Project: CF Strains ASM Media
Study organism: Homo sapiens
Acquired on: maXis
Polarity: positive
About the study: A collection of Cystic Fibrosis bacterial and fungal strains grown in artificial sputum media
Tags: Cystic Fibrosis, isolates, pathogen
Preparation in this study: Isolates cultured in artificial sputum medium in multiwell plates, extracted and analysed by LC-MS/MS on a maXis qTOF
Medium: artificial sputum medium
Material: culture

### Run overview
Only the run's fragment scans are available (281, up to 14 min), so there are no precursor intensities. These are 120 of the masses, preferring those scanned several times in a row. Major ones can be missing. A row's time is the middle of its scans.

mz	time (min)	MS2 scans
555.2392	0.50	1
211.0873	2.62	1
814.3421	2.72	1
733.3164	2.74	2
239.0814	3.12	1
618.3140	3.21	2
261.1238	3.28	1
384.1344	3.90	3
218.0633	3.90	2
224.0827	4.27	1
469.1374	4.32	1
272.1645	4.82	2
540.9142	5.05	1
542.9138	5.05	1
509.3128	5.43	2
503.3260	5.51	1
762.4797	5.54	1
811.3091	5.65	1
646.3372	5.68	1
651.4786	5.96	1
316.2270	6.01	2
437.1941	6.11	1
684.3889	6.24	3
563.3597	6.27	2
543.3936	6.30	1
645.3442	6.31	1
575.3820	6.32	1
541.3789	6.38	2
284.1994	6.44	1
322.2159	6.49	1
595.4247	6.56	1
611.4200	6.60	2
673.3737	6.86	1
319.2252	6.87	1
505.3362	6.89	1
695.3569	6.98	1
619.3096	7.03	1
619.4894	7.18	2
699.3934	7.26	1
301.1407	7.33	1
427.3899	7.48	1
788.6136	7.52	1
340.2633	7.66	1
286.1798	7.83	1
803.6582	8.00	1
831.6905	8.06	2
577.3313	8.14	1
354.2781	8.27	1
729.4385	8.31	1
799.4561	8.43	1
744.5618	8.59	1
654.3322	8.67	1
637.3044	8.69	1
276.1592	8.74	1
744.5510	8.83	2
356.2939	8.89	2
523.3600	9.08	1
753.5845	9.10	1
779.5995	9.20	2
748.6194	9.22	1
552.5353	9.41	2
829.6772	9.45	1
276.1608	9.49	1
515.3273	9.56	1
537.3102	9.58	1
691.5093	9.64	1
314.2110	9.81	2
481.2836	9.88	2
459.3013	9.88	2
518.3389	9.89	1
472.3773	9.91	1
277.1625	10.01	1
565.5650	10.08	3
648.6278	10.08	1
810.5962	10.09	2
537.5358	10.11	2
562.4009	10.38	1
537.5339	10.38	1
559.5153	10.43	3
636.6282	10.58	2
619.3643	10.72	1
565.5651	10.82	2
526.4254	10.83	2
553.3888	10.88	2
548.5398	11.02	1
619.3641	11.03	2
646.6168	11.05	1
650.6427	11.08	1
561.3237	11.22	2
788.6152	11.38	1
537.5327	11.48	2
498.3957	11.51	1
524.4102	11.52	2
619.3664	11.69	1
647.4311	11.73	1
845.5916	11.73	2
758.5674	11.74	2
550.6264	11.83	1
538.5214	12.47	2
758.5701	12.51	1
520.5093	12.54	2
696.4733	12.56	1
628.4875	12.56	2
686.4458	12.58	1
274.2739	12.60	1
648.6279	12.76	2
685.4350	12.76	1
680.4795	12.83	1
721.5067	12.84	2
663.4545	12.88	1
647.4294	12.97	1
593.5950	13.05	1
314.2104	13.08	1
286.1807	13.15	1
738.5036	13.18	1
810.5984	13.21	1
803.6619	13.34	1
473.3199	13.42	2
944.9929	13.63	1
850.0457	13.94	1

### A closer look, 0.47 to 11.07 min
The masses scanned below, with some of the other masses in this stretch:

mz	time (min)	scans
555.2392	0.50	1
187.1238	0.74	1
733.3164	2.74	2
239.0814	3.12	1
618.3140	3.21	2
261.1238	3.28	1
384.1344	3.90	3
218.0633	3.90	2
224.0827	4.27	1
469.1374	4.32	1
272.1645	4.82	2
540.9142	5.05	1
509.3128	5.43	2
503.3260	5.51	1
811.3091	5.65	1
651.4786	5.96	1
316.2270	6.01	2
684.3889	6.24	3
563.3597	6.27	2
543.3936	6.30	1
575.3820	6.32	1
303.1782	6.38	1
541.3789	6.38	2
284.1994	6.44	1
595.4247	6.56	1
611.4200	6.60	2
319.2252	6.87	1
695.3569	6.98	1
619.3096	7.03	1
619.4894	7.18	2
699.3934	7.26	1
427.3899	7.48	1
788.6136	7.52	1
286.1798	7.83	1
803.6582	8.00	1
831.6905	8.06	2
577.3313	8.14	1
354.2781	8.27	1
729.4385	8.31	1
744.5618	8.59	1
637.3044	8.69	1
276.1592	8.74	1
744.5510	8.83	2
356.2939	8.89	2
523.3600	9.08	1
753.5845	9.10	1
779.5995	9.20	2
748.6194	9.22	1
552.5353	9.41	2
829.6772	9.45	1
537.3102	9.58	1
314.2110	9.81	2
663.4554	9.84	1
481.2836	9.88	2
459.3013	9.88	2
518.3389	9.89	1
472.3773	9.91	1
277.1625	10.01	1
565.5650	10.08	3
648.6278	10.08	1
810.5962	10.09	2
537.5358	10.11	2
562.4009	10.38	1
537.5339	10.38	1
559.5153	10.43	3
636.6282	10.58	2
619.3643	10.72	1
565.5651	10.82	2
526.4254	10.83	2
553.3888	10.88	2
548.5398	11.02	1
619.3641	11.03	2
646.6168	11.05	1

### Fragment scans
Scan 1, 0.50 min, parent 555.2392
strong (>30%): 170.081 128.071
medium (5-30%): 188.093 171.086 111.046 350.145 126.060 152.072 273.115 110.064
Tentative composition C22H39N2O14+.
Candidates for C22H38N2O14 [M+H]+, with the chance of each:
CC(=O)NC1C(O)OC(C)C(O)C1OC1OC(C)C(O)C(OC2OC(CO)C(O)C(O)C2O)C1NC(C)=O (in silico), p=0.11
CC(=O)NC1C(O)CC(CO)OC1OC1C(O)CC(OC2C(CO)OC(O)C(NC(C)=O)C2O)OC1CO, p=0.04
CC(=O)NC1C(OC2C(O)C(CO)OC(OC3C(O)C(C)OC(O)C3O)C2NC(C)=O)OC(C)C(O)C1O, p=0.03
something else, p=0.82
Fragment ions:
m/z 128.071 C6H10NO2+
m/z 152.072 C8H10NO2+
m/z 170.081 C8H12NO3+
m/z 188.093 C8H14NO4+
m/z 350.145 C14H24NO9+

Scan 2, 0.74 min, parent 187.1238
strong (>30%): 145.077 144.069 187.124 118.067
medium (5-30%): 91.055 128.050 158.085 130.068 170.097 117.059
C12H15N2+; most likely C12H14N2 as [M+H]+. No structure assigned.
Fragment ions:
m/z 91.055 C7H7+ loss of C5H8N2
m/z 128.050 C9H6N+ loss of C3H9N
m/z 145.077 C9H9N2+ loss of C3H6
m/z 170.097 C12H12N+ loss of NH3
m/z 187.124 precursor

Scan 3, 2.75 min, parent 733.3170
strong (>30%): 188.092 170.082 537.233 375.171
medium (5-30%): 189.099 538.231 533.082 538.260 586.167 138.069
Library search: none. No formula scored well.

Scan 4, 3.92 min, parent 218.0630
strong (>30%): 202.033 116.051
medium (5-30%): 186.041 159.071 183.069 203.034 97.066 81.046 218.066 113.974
Tentative composition C12H12NOS+. Some main peaks are unassigned, so the spectrum may be mixed.

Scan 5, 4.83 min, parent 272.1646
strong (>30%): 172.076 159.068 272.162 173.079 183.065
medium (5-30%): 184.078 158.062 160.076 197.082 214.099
C17H22NO2+; most likely C17H21NO2 as [M+H]+. No structure assigned.

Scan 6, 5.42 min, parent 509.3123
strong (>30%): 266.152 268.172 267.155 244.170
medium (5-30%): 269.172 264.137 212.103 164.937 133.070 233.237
Tentative composition C32H42N2NaO2+. A better scan would help confirm this.

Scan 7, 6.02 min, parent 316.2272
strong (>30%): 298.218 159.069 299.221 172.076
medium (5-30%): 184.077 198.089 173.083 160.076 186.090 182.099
C20H30NO2+; most likely C20H29NO2 as [M+H]+. No structure assigned. Class: Quinolines and derivatives.
Fragment ions:
m/z 160.076 C10H10NO+
m/z 172.076 C11H10NO+
m/z 186.090 C12H12NO+
m/z 298.218 C20H28NO+ loss of H2O

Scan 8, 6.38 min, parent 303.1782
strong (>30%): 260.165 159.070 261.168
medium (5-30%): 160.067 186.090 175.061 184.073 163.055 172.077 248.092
Tentative composition C18H24NO3+. The selected precursor is its M+1 isotope peak.

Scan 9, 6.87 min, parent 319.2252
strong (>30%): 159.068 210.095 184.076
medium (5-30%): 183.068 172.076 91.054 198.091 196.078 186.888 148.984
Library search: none. No formula scored well. Fragments with one fitting formula: 91.054 C7H7+.

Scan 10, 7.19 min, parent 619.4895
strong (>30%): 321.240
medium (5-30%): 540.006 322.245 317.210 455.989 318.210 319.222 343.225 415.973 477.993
Tentative composition C36H68NaO6+. A better scan would help confirm this.
Fragment ions:
m/z 321.240 C18H34NaO3+

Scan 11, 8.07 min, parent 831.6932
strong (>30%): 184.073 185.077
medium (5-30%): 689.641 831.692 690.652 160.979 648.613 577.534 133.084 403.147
Likely the lipid SM 42:1;O3 (C47H95N2O7P, [M+H]+). A better scan would help confirm this.
Fragment ions:
m/z 184.073 C5H15NO4P+
m/z 648.613 C45H78NO+
m/z 690.652 C41H89NO4P+
m/z 831.692 precursor

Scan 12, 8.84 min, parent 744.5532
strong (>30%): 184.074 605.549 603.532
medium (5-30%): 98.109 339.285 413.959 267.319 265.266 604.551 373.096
Tentative composition C41H79NO8P+. Class: Glycerophospholipids.
Fragment ions:
m/z 184.074 C5H15NO4P+
m/z 603.532 C39H71O4+
m/z 605.549 C39H73O4+

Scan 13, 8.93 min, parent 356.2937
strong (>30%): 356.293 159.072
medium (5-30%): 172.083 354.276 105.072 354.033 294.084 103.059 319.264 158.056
Tentative composition C24H38NO+. A better scan would help confirm this. Some main peaks are unassigned, so the spectrum may be mixed.

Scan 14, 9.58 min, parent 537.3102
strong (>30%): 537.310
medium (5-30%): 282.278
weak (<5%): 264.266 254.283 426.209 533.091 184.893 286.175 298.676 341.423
Tentative composition C33H42N2NaO3+. This ion alone may not settle the call.

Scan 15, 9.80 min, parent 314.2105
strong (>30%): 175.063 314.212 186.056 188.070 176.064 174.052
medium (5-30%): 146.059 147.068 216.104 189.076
Tentative composition C20H28NO2+.

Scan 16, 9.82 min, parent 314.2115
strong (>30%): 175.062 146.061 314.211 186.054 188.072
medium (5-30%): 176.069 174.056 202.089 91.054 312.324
Tentative composition C20H28NO2+. A better scan would help confirm this.
Fragment ions:
m/z 91.054 C7H7+
m/z 146.061 C9H8NO+
m/z 174.056 C10H8NO2+
m/z 186.054 C11H8NO2+
m/z 188.072 C11H10NO2+
m/z 314.211 precursor

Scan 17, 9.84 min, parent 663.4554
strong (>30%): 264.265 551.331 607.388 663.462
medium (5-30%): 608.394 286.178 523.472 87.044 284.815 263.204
Ion formula C42H64O4P+; adduct and structure open. A better scan would help confirm this. Some main peaks are unassigned, so the spectrum may be mixed.

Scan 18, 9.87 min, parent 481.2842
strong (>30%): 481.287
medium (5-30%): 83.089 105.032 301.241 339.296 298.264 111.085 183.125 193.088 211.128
Tentative composition C30H38N2NaO2+. This ion alone may not settle the call.

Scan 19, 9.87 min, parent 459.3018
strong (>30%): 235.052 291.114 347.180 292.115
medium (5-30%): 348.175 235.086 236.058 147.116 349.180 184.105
Tentative composition C30H39N2O2+. This ion alone may not settle the call.
Fragment ions:
m/z 147.116 C11H15+
m/z 235.086 C15H11N2O+
m/z 291.114 C18H15N2O2+

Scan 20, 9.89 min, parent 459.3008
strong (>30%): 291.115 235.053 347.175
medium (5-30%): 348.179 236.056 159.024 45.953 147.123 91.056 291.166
Tentative composition C30H39N2O2+. This ion alone may not settle the call.
Fragment ions:
m/z 291.115 C18H15N2O2+
m/z 347.175 C22H23N2O2+

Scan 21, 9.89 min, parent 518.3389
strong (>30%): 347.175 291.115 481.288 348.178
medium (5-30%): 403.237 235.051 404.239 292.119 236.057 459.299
C30H49NO4P+; most likely C30H45O4P as [M+NH4]+. No structure assigned.
Candidates for C30H45O4P [M+NH4]+, with the chance of each:
CC(=O)OP(Oc1ccc(C(C)(C)C)cc1C(C)(C)C)Oc1ccc(C(C)(C)C)cc1C(C)(C)C (in silico), p=0.20
something else, p=0.80
Fragment ions:
m/z 235.051 C12H12O3P+
m/z 291.115 C16H20O3P+
m/z 347.175 C20H28O3P+
m/z 403.237 C24H36O3P+
m/z 459.299 C28H44O3P+ loss of C2H5NO

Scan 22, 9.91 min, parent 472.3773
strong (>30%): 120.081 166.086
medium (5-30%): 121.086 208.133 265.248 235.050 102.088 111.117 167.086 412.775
Tentative composition C30H50NO3+.
Fragment ions:
m/z 111.117 C8H15+
m/z 120.081 C8H10N+
m/z 166.086 C9H12NO2+
m/z 167.086 C13H11+
m/z 208.133 C12H18NO2+

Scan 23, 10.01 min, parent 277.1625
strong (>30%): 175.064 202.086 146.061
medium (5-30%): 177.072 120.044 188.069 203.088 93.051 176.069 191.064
Tentative composition C16H22NO3+. The selected precursor is its M+1 isotope peak.

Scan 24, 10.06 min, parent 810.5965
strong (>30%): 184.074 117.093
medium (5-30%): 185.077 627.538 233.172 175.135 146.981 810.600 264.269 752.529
Likely the lipid PC 38:4 (C46H84NO8P, [M+H]+).
Fragment ions:
m/z 184.074 C5H15NO4P+
m/z 264.269 C18H34N+
m/z 627.538 C41H71O4+
m/z 810.600 precursor

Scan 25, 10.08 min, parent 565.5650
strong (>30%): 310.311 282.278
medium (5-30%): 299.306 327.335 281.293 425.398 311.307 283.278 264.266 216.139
Tentative composition C36H73N2O2+.
Candidates for C36H72N2O2 [M+H]+, with the chance of each:
N-[2-(hexadecanoylamino)ethyl]octadecanamide, CCCCCCCCCCCCCCCCCC(=O)NCCNC(=O)CCCCCCCCCCCCCCC, p=0.37
N-[4-(hexadecanoylamino)butyl]hexadecanamide, CCCCCCCCCCCCCCCC(=O)NCCCCNC(=O)CCCCCCCCCCCCCCC, p=0.05
something else, p=0.58
Fragment ions:
m/z 281.293 C18H37N2+
m/z 282.278 C18H36NO+
m/z 299.306 C18H39N2O+
m/z 310.311 C20H40NO+
m/z 311.307 C19H39N2O+
m/z 327.335 C20H43N2O+

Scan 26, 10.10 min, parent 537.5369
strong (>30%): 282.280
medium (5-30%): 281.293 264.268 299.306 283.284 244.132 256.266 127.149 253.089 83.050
Tentative composition C34H69N2O2+. A better scan would help confirm this.
Candidates for C34H68N2O2 [M+H]+, with the chance of each:
N-[2-(hexadecanoylamino)ethyl]hexadecanamide, CCCCCCCCCCCCCCCC(=O)NCCNC(=O)CCCCCCCCCCCCCCC, p=0.13
something else, p=0.87
Fragment ions:
m/z 83.050 C5H7O+
m/z 127.149 C9H19+
m/z 264.268 C18H34N+
m/z 282.280 C18H36NO+
m/z 299.306 C18H39N2O+

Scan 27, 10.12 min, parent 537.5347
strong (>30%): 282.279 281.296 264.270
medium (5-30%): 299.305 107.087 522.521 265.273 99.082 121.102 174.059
Tentative composition C34H69N2O2+. A better scan would help confirm this.
Candidates for C34H68N2O2 [M+H]+, with the chance of each:
N-[2-(hexadecanoylamino)ethyl]hexadecanamide, CCCCCCCCCCCCCCCC(=O)NCCNC(=O)CCCCCCCCCCCCCCC, p=0.24
something else, p=0.76
Fragment ions:
m/z 107.087 C8H11+
m/z 121.102 C9H13+
m/z 264.270 C18H34N+
m/z 281.296 C18H37N2+
m/z 282.279 C18H36NO+
m/z 299.305 C18H39N2O+

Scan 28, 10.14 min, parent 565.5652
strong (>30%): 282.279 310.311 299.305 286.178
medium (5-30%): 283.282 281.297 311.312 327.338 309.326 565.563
Likely N-[2-(hexadecanoylamino)ethyl]octadecanamide, CCCCCCCCCCCCCCCCCC(=O)NCCNC(=O)CCCCCCCCCCCCCCC or a close isomer (C36H72N2O2, [M+H]+). Class: Fatty Acyls.
Fragment ions:
m/z 281.297 C18H37N2+
m/z 282.279 C18H36NO+
m/z 299.305 C18H39N2O+
m/z 309.326 C20H41N2+
m/z 310.311 C20H40NO+
m/z 327.338 C20H43N2O+
m/z 565.563 precursor

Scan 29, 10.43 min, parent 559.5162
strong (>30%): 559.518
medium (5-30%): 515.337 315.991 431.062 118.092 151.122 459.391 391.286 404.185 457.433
Tentative composition C34H68N2NaO2+. This ion alone may not settle the call.

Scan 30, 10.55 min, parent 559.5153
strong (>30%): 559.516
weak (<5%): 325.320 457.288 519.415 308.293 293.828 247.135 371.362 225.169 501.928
Ion formula C34H68N2NaO2+; adduct and structure open. This ion alone may not settle the call.

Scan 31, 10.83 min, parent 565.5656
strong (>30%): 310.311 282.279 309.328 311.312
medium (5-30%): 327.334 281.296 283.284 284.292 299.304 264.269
Tentative composition C36H73N2O2+.
Candidates for C36H72N2O2 [M+H]+, with the chance of each:
N-[2-(hexadecanoylamino)ethyl]octadecanamide, CCCCCCCCCCCCCCCCCC(=O)NCCNC(=O)CCCCCCCCCCCCCCC, p=0.20
N-[4-(hexadecanoylamino)butyl]hexadecanamide, CCCCCCCCCCCCCCCC(=O)NCCCCNC(=O)CCCCCCCCCCCCCCC, p=0.13
something else, p=0.67
Fragment ions:
m/z 264.269 C18H34N+
m/z 281.296 C18H37N2+
m/z 282.279 C18H36NO+
m/z 299.304 C18H39N2O+
m/z 309.328 C20H41N2+
m/z 310.311 C20H40NO+
m/z 327.334 C20H43N2O+

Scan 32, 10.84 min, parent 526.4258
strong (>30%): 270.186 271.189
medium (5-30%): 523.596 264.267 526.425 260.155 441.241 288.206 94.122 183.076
Tentative composition C34H56NO3+.

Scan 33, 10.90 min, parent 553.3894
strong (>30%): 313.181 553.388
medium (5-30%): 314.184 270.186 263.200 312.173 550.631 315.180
Tentative composition C30H58NaO5S+.
Candidates for C30H58O5S [M+Na]+, with the chance of each:
Didodecyl 3,3'-sulphinylbispropionate, CCCCCCCCCCCCOC(=O)CC[S+]([O-])CCC(=O)OCCCCCCCCCCCC, p=0.37
something else, p=0.63

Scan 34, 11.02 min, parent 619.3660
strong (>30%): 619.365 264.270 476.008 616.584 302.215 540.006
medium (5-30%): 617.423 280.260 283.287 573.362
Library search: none. No formula scored well. Mass differences fit CH2O2 to 573.362.

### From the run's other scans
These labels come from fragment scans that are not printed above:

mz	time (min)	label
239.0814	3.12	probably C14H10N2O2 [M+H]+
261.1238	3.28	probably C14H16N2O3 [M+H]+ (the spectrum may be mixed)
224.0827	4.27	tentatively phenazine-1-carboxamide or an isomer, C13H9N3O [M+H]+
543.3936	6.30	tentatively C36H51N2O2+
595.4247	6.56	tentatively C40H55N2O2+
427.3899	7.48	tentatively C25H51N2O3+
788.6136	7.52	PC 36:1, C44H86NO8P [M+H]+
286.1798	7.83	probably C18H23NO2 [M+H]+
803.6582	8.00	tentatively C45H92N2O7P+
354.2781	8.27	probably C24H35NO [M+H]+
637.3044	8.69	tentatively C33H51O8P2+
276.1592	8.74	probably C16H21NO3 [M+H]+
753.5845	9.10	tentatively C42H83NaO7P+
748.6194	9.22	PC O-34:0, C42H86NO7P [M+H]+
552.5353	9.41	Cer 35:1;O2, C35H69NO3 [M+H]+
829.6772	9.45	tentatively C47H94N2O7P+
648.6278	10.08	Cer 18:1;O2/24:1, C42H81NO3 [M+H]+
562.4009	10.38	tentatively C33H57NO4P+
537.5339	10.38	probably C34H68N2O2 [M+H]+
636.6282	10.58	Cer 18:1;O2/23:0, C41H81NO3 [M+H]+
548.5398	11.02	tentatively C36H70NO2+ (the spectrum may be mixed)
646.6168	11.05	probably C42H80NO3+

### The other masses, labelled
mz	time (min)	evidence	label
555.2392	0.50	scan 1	tentatively C22H39N2O14+
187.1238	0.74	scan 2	probably C12H14N2 [M+H]+
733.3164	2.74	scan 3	unknown
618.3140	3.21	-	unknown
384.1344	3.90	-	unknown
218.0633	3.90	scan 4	tentatively C12H12NOS+ (the spectrum may be mixed)
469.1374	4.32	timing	probably [2M+Na]+ of the molecule that gives 224.0827 (tentatively phenazine-1-carboxamide or an isomer)
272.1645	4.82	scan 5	probably C17H21NO2 [M+H]+
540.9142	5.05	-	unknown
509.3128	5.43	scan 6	tentatively C32H42N2NaO2+
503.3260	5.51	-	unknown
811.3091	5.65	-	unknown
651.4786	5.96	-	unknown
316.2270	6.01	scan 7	probably C20H29NO2 [M+H]+
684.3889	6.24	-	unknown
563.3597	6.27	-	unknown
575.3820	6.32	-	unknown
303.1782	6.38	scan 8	perhaps an isotope peak of C18H24NO3+
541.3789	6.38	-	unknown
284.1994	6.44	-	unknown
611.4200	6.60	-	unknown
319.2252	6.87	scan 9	unknown
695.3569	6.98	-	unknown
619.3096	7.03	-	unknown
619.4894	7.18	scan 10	tentatively C36H68NaO6+
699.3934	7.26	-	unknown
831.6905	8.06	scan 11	likely SM 42:1;O3, C47H95N2O7P [M+H]+
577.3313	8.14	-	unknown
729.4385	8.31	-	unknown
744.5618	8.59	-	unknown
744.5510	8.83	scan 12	tentatively C41H79NO8P+
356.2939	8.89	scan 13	tentatively C24H38NO+ (the spectrum may be mixed)
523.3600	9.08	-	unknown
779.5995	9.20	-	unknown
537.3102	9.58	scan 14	tentatively C33H42N2NaO3+
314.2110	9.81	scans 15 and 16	tentatively C20H28NO2+
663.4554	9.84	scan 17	probably C42H64O4P+ (the spectrum may be mixed)
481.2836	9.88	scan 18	tentatively C30H38N2NaO2+
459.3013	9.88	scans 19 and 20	tentatively C30H39N2O2+
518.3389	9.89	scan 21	probably C30H45O4P [M+NH4]+
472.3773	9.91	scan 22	tentatively C30H50NO3+
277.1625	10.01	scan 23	perhaps an isotope peak of C16H22NO3+
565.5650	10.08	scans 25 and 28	likely N-[2-(hexadecanoylamino)ethyl]octadecanamide or an isomer, C36H72N2O2 [M+H]+, usually a lab contaminant
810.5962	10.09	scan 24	likely PC 38:4, C46H84NO8P [M+H]+
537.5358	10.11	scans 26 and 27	tentatively C34H69N2O2+
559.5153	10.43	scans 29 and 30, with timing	probably [M+Na]+ of the molecule that gives 537.5339 (C34H68N2O2)
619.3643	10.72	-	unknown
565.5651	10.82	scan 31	tentatively C36H73N2O2+
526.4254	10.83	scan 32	tentatively C34H56NO3+
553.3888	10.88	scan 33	tentatively C30H58NaO5S+
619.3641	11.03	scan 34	unknown

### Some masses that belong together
- At 4.27 min, 2 masses probably come from one molecule, tentatively phenazine-1-carboxamide or an isomer (C13H9N3O): 224.0827 [M+H]+ and 469.1374 [2M+Na]+.
- At 10.38 min, 2 masses probably come from one molecule, C34H68N2O2: 537.5339 [M+H]+ and 559.5153 [M+Na]+.